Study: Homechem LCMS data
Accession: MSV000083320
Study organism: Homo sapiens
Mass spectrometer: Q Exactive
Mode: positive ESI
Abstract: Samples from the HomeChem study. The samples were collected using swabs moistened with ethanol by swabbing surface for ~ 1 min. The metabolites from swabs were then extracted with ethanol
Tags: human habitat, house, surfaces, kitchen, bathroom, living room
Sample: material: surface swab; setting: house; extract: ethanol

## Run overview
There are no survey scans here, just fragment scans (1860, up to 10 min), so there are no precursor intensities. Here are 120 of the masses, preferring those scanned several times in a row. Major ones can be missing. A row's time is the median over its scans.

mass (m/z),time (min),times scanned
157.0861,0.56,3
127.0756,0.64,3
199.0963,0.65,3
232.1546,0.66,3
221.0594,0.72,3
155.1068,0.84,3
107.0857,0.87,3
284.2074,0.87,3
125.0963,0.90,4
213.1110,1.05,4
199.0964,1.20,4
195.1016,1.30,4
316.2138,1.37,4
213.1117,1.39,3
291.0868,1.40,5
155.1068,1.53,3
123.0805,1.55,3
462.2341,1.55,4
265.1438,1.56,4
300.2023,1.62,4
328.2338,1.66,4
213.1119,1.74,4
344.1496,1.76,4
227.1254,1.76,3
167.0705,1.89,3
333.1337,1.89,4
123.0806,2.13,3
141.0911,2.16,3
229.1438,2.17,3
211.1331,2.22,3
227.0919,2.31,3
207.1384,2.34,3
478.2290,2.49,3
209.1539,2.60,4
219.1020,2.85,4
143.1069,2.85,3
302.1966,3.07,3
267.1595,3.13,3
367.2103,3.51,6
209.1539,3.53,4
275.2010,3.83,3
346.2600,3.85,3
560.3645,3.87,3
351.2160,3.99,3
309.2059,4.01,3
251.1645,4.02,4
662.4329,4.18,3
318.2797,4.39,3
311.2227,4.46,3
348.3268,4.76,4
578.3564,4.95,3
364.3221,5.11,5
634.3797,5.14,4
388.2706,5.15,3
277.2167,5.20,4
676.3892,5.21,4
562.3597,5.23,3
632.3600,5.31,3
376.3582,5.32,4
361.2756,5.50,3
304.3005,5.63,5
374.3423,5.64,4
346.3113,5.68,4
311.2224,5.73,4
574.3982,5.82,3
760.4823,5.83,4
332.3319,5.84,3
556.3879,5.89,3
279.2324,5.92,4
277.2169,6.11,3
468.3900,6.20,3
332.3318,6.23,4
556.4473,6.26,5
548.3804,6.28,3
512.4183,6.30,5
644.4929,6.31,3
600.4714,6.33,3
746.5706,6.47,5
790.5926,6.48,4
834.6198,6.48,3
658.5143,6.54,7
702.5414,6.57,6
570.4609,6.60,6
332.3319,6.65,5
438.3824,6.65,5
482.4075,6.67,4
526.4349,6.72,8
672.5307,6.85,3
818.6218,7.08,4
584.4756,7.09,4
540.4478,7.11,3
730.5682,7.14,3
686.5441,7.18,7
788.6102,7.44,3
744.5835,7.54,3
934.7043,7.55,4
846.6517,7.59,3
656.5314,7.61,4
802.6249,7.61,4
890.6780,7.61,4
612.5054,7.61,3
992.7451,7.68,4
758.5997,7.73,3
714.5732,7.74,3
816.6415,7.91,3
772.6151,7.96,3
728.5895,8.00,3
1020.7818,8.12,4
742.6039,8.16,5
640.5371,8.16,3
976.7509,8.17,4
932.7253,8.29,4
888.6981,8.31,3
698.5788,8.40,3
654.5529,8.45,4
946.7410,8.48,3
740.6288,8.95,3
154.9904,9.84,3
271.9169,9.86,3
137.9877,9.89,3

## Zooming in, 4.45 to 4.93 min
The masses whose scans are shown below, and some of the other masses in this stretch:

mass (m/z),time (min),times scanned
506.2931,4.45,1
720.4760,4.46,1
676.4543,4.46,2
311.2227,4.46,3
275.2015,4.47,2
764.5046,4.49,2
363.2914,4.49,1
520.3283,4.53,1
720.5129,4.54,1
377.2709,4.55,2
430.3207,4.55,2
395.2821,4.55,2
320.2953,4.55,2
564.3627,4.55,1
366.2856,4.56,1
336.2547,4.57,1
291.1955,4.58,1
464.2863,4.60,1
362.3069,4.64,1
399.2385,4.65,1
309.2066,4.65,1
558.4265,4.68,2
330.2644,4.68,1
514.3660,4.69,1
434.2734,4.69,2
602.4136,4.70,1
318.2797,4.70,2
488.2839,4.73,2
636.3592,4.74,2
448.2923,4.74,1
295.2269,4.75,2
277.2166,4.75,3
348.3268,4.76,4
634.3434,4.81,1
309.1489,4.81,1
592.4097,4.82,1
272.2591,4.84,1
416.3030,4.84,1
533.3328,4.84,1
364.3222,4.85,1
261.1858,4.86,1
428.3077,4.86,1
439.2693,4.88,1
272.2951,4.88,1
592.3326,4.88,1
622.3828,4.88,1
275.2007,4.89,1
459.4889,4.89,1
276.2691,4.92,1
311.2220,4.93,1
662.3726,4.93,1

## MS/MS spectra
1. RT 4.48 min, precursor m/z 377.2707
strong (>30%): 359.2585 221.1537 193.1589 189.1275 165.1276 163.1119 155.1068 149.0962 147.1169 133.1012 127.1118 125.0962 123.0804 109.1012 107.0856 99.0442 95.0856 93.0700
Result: By mass alone: 155.1068 C9H15O2+, 149.0962 C10H13O+, 127.1118 C8H15O+, 125.0962 C8H13O+, 107.0856 C8H11+. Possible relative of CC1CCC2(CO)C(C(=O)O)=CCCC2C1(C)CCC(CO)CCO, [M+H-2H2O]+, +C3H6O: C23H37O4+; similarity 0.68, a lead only.

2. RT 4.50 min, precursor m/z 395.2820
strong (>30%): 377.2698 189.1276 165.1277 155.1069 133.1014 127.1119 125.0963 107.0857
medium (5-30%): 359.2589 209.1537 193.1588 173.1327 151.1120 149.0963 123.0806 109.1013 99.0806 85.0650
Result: Ion formula C23H39O5+; adduct and structure open.

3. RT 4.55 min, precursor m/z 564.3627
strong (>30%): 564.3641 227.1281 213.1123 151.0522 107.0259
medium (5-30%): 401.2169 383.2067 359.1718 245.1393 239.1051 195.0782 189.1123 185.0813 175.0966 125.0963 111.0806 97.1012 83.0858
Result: By mass alone: 125.0963 C8H13O+, 111.0806 C7H11O+, 97.1012 C7H13+, 83.0858 C6H11+.

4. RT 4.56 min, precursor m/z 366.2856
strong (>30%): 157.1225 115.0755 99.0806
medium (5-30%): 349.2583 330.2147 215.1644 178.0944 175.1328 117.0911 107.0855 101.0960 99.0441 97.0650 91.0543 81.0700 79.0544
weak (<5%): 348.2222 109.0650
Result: Fragment formulas: 157.1225 C9H17O2+, 115.0755 C6H11O2+. Likely formula C18H36O6 ([M+NH4]+, ion C18H40NO6+).
Candidates for C18H36O6 [M+NH4]+, with the chance of each:
CC1COC(C)COC(C)COC(C)COC(C)COC(C)CO1, p=7%
1,5,9,13,17,21-hexaoxacyclotetracosane, C1COCCCOCCCOCCCOCCCOCCCOC1, p=4%
C=CCOCC(C)OCC(C)OCC(C)OCC(C)OCC(C)O, p=4%
something else, p=85%

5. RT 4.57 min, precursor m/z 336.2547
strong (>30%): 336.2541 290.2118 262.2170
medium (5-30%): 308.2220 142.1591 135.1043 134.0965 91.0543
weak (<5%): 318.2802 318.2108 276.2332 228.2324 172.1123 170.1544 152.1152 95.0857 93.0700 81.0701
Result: Best ion formula, uncertain: C20H34NO3+.

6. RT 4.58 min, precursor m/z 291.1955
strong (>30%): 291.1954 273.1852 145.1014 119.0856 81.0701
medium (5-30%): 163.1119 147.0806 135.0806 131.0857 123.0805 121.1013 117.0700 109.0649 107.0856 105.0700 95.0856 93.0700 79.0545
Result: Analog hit: 8-[3-oxo-2-[(E)-pent-2-enyl]cyclopenten-1-yl]octanoic acid | CCC=CCC1=C(CCCCCCCC(=O)O)CCC1=O | [M+H]+ | delta -2.0157 | -H2. 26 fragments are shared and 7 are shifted. That gives C18H26O3 ([M+H]+). Reads as two fewer hydrogens (one more ring or double bond). The scaffold is a hypothesis.

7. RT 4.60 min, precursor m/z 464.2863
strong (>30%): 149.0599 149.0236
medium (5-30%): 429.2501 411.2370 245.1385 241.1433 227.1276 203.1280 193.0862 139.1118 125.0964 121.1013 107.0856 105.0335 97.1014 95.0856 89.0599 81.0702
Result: Precursor loses H2O + NH3 to 429.2501. Fragments: 429.2501 C22H37O8+, 149.0599 C9H9O2+, 149.0236 C8H5O3+. Best ion formula, uncertain: C22H42NO9+.

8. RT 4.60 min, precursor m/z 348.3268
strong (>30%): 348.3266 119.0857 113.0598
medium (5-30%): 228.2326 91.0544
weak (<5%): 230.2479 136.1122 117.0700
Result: Likely formula C23H42NO ([M]+, ion C23H42NO+).
Candidates for C23H42NO [M]+, with the chance of each:
CCc1ccc(C[N+](C)(C)CCCCCCCCCCCCO)cc1 (in silico), p=16%
something else, p=84%

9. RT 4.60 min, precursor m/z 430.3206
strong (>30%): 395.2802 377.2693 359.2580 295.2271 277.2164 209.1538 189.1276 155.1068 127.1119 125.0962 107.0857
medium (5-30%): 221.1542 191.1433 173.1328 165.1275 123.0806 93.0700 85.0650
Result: By mass alone: 165.1275 C11H17O+, 155.1068 C9H15O2+, 127.1119 C8H15O+, 125.0962 C8H13O+, 107.0857 C8H11+.

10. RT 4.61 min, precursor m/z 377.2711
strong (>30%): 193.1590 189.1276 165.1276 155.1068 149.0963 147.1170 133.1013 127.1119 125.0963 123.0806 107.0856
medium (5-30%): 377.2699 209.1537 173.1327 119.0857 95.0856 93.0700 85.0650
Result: By mass alone: 155.1068 C9H15O2+, 127.1119 C8H15O+, 125.0963 C8H13O+, 123.0806 C8H11O+, 107.0856 C8H11+.

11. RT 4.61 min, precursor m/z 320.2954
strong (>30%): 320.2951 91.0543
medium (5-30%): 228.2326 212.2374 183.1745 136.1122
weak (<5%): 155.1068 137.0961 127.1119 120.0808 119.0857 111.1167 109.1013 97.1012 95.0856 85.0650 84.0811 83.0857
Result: Likely formula C21H38NO ([M]+, ion C21H38NO+). Likely class: Benzene and substituted derivatives.

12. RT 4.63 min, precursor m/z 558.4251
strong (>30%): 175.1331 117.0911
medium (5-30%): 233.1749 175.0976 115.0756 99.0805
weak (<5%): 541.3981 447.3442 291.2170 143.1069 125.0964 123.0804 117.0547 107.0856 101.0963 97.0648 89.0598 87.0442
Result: Tentatively PPG (9), CC(O)COC(C)COC(C)COC(C)COC(C)COC(C)COC(C)COC(C)COC(C)CO (C27H56O10, [M+NH4]+). Likely class: Organooxygen compounds.
Candidates for C27H56O10 [M+NH4]+, with the chance of each:
PPG (9), CC(O)COC(C)COC(C)COC(C)COC(C)COC(C)COC(C)COC(C)COC(C)CO, p=65%
something else, p=35%

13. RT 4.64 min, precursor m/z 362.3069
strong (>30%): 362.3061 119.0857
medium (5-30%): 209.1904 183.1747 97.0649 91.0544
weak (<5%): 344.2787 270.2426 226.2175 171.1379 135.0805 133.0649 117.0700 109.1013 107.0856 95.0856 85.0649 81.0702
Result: Best ion formula, uncertain: C23H40NO2+.

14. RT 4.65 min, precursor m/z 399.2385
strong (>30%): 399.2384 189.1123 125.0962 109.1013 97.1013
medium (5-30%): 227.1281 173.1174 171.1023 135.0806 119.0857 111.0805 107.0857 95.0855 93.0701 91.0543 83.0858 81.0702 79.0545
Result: Ion formula C21H35O7+; adduct and structure open.

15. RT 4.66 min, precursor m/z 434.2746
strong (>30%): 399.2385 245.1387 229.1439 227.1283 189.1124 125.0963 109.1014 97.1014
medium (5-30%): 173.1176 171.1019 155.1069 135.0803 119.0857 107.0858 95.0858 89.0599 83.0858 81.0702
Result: Precursor loses H2O + NH3 to 399.2385. Likely formula C21H36O8 ([M+NH4]+, ion C21H40NO8+).

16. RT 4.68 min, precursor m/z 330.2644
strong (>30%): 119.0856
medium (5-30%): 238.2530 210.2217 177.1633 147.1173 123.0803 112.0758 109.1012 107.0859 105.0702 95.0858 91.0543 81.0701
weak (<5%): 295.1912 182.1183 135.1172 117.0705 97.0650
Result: Likely formula C18H32O4 ([M+NH4]+, ion C18H36NO4+).

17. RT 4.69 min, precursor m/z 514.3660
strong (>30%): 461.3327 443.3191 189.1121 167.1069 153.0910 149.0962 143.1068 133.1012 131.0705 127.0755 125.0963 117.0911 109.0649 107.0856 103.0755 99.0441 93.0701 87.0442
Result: By mass alone: 143.1068 C8H15O2+, 125.0963 C8H13O+, 117.0911 C6H13O2+, 103.0755 C5H11O2+, 87.0442 C4H7O2+.

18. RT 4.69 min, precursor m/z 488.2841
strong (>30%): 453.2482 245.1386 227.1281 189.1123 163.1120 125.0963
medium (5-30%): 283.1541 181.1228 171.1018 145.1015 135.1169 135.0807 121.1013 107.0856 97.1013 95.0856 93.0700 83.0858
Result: By mass alone: 163.1120 C11H15O+, 135.1169 C10H15+, 125.0963 C8H13O+, 107.0856 C8H11+, 97.1013 C7H13+. Tentative formulas, best first: C22H43NNaO9+, score 0.08.

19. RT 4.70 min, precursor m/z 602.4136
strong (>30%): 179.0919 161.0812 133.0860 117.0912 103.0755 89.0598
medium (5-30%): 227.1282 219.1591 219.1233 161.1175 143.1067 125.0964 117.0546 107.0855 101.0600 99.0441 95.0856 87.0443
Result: Likely formula C28H56O12 ([M+NH4]+, ion C28H60NO12+). A better scan would help confirm this.

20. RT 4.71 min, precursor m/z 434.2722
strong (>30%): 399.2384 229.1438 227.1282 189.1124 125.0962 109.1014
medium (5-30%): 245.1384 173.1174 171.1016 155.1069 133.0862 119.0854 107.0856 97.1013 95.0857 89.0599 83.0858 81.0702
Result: By mass alone: 173.1174 C9H17O3+, 125.0962 C8H13O+, 109.1014 C8H13+, 107.0856 C8H11+, 97.1013 C7H13+.

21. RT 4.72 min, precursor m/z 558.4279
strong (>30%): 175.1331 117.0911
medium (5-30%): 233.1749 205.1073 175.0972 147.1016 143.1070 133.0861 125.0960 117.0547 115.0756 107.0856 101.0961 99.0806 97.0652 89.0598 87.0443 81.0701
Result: By mass alone: 143.1070 C8H15O2+, 117.0911 C6H13O2+, 115.0756 C6H11O2+, 89.0598 C4H9O2+, 87.0443 C4H7O2+. Possible markers: 89.0598 (polyethylene glycol unit). Tentative formulas, best first: C33H56N3O4+, score 0.43.

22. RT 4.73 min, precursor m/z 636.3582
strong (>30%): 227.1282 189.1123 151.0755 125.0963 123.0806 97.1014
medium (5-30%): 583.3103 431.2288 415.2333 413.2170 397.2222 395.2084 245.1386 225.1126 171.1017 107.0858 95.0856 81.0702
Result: Best ion formula, uncertain: C30H54NO13+.

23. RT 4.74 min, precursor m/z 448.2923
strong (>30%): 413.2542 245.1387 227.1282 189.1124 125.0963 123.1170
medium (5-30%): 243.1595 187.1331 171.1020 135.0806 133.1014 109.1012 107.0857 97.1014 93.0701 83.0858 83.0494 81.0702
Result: Precursor loses H2O + NH3 to 413.2542. Fragments: 413.2542 C22H37O7+, 227.1282 C12H19O4+. Best ion formula, uncertain: C22H42NO8+.

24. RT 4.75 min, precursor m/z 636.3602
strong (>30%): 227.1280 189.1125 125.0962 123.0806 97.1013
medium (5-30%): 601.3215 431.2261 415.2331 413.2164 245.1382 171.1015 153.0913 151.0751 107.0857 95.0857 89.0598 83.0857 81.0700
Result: Precursor loses H2O + NH3 to 601.3215. Best ion formula, uncertain: C30H54NO13+.

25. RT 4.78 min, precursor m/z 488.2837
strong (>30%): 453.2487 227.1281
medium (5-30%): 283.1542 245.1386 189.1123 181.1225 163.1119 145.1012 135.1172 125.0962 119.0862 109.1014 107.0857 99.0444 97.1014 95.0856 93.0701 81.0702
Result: By mass alone: 163.1119 C11H15O+, 135.1172 C10H15+, 125.0962 C8H13O+, 107.0857 C8H11+, 97.1014 C7H13+.

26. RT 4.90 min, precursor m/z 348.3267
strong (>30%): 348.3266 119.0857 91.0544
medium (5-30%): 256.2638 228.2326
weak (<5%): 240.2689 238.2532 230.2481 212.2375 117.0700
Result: Ion formula C23H42NO+; adduct and structure open. Likely class: Benzene and substituted derivatives.

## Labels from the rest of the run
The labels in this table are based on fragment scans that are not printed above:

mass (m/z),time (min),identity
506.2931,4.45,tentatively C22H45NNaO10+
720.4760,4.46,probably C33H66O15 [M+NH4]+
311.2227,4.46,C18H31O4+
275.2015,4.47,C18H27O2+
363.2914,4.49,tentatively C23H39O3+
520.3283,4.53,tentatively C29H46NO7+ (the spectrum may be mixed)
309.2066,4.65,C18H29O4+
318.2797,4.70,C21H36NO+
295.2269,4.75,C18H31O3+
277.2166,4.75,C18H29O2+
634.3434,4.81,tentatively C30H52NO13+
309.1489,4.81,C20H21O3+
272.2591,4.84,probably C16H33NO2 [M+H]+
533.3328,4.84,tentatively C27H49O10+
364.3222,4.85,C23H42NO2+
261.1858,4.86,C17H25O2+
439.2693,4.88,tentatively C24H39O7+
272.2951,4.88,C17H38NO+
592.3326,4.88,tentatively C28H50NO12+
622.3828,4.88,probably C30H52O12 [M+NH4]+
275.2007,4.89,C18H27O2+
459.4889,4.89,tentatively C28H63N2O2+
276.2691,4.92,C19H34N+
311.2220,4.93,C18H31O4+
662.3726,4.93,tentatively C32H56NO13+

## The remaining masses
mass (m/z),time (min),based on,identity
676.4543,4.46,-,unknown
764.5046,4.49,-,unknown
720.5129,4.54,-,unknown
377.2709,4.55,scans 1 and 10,unknown
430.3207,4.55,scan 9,unknown
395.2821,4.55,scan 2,C23H39O5+
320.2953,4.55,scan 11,probably C21H38NO [M]+
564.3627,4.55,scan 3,unknown
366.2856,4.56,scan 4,probably C18H36O6 [M+NH4]+
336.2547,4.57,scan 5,tentatively C20H34NO3+
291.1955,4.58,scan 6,probably C18H26O3 [M+H]+
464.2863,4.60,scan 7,tentatively C22H42NO9+
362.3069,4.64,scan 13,tentatively C23H40NO2+
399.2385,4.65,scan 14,C21H35O7+
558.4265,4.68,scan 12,"tentatively PPG (9), C27H56O10 [M+NH4]+, usually a lab contaminant"
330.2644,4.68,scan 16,probably C18H32O4 [M+NH4]+
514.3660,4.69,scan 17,unknown
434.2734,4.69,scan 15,probably C21H36O8 [M+NH4]+
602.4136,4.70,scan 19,probably C28H56O12 [M+NH4]+
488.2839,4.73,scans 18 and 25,unknown
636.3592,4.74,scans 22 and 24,tentatively C30H54NO13+
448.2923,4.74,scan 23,tentatively C22H42NO8+
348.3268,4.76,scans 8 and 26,probably C23H42NO [M]+
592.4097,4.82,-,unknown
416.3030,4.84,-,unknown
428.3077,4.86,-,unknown